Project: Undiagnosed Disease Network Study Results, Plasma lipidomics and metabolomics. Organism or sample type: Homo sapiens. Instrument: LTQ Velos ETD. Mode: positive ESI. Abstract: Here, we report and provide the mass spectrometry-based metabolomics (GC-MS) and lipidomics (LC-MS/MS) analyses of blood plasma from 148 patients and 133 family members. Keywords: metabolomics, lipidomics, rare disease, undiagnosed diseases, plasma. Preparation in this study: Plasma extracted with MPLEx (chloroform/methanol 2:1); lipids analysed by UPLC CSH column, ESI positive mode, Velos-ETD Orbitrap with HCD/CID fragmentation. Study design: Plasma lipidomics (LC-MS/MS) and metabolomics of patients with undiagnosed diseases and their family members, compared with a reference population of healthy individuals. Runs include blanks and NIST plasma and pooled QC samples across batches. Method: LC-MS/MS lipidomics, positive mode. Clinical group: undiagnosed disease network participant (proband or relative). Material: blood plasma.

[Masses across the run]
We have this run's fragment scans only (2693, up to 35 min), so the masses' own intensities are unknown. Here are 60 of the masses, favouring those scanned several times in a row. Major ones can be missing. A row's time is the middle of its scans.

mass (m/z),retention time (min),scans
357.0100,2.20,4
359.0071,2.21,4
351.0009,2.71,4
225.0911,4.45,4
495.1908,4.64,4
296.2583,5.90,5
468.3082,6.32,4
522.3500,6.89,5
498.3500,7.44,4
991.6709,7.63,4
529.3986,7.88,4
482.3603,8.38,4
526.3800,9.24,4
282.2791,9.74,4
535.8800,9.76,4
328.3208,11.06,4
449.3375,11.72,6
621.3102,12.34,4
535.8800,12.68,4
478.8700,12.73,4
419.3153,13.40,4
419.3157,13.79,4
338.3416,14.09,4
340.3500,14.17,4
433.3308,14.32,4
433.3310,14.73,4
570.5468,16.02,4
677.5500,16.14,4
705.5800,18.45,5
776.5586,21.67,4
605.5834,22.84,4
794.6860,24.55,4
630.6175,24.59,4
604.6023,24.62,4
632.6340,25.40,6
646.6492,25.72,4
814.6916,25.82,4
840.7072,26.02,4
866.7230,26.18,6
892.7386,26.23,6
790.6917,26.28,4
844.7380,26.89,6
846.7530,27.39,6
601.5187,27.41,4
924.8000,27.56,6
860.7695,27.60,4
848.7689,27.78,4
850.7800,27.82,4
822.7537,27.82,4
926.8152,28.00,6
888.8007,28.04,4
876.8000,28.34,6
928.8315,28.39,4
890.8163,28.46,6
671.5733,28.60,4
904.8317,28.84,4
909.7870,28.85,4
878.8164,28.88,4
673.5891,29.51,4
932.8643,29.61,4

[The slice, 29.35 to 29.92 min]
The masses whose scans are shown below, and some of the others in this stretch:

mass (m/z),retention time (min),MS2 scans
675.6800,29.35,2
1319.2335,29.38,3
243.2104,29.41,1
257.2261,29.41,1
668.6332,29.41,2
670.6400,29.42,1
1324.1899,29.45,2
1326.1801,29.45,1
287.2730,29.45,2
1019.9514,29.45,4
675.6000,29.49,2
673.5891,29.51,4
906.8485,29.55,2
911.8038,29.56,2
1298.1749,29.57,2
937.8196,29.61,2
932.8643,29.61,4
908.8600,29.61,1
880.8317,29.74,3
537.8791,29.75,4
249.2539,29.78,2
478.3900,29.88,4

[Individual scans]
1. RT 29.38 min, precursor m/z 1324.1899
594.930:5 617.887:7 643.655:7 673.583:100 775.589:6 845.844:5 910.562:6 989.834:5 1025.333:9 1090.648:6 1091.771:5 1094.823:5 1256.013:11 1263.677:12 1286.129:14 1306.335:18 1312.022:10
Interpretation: Ion formula C90H156NaO4+; adduct and structure open. Another ion of the same compound would help confirm this. Some main peaks are unassigned, so the spectrum may be mixed.

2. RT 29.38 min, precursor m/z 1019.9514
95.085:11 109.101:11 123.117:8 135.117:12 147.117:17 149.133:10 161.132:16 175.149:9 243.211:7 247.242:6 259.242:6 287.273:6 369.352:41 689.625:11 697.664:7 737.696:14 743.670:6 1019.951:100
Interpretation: C72H123O2+; most likely C72H122O2 as [M+H]+. No structure assigned. This scan alone may not settle the call. (p = 0.71).
Peak assignments:
- 95.085 = C7H11+
- 109.101 = C8H13+
- 123.117 = C9H15+
- 135.117 = C10H15+
- 147.117 = C11H15+
- 149.133 = C11H17+
- 161.132 = C12H17+
- 175.149 = C13H19+
- 243.211 = C18H27+
- 247.242 = C18H31+
- 259.242 = C19H31+
- 287.273 = C21H35+
- 369.352 = C27H45+
- 689.625 = C48H81O2+
- 697.664 = C51H85+
- 737.696 = C54H89+
- 743.670 = C52H87O2+
- 1019.951 = C72H123O2+ (precursor)
Chance of each structure for C72H122O2 [M+H]+:
- CC(C)CCCC(C)C1CCC2C3CC=C4CC(CCCCCCCCC=CCCCCCCCC(=O)OC5CCC6(C)C(=CCC7C6CCC6(C)C(C(C)CCCC(C)C)CCC76)C5)CCC4(C)C3CCC12C (0.25)
- not listed (0.75)

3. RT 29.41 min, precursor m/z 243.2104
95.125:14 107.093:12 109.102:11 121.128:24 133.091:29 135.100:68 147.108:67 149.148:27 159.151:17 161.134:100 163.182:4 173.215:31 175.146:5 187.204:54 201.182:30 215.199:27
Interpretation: Ion formula C18H27+; adduct and structure open. This scan alone may not settle the call. Some main peaks are unassigned, so the spectrum may be mixed.

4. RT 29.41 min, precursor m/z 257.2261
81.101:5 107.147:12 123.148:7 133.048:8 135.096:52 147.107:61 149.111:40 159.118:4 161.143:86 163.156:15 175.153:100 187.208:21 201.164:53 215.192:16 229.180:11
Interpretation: Neutral losses: C4H8 to 201.164.

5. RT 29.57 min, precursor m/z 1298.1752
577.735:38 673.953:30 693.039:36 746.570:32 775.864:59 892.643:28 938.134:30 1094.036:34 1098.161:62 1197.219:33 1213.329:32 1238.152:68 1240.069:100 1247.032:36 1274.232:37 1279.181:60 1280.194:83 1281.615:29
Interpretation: Ion formula probably C90H153O4+. Another ion of the same compound would help confirm this.

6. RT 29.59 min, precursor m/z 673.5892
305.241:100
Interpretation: Ion formula probably C45H78NaO2+. This scan alone may not settle the call.

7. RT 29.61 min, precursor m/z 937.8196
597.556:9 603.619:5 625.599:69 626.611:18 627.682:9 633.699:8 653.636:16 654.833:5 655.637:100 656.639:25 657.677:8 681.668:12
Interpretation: Ion formula C59H110NaO6+; adduct and structure open. This scan alone may not settle the call.

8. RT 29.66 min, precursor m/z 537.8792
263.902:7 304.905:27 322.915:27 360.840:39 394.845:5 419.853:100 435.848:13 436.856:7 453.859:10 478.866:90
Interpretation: Likely inorganic or metal-containing ion. (p = 0.80)

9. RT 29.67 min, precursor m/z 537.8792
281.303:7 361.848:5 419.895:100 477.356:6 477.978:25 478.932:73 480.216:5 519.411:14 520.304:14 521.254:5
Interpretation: Likely inorganic or metal-containing ion. (p = 0.80)

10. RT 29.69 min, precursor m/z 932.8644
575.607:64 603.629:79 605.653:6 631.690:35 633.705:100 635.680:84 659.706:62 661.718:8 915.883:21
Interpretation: Ion formula probably C59H114NO6+.

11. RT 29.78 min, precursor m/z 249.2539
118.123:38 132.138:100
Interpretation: By mass alone: 132.138 C7H18NO+, 118.123 C6H16NO+.

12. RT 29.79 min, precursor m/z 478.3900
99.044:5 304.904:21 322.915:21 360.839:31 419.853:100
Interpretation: Ion formula probably C29H52NO4+. This scan alone may not settle the call. Some main peaks are unassigned, so the spectrum may be mixed.

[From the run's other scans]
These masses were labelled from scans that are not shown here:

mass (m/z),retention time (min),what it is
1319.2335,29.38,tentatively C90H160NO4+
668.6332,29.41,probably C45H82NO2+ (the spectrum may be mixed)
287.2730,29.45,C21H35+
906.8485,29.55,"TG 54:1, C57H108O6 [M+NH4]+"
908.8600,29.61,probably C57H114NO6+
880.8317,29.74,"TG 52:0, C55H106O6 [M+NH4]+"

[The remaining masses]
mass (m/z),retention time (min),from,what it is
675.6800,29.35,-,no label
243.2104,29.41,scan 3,probably C18H27+ (the spectrum may be mixed)
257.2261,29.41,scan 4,no label
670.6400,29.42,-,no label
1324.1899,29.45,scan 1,probably C90H156NaO4+ (the spectrum may be mixed)
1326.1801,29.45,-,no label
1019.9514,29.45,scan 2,probably C72H122O2 [M+H]+
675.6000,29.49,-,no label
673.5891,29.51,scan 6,tentatively C45H78NaO2+
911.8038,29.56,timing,probably [M+Na]+ of the molecule that gives 906.8485 (TG 54:1)
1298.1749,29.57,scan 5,tentatively C90H153O4+
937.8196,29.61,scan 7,probably C59H110NaO6+
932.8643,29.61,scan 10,tentatively C59H114NO6+
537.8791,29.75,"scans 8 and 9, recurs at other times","probably an inorganic or metal-containing ion (perhaps background, or a peak's tail)"
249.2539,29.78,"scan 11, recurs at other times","no label (perhaps background, or a peak's tail)"
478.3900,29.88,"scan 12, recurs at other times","tentatively C29H52NO4+ (the spectrum may be mixed) (perhaps background, or a peak's tail)"

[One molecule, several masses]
- At 29.55 min, 2 masses probably come from one molecule, TG 54:1 (C57H108O6): 906.8485 [M+NH4]+ and 911.8038 [M+Na]+.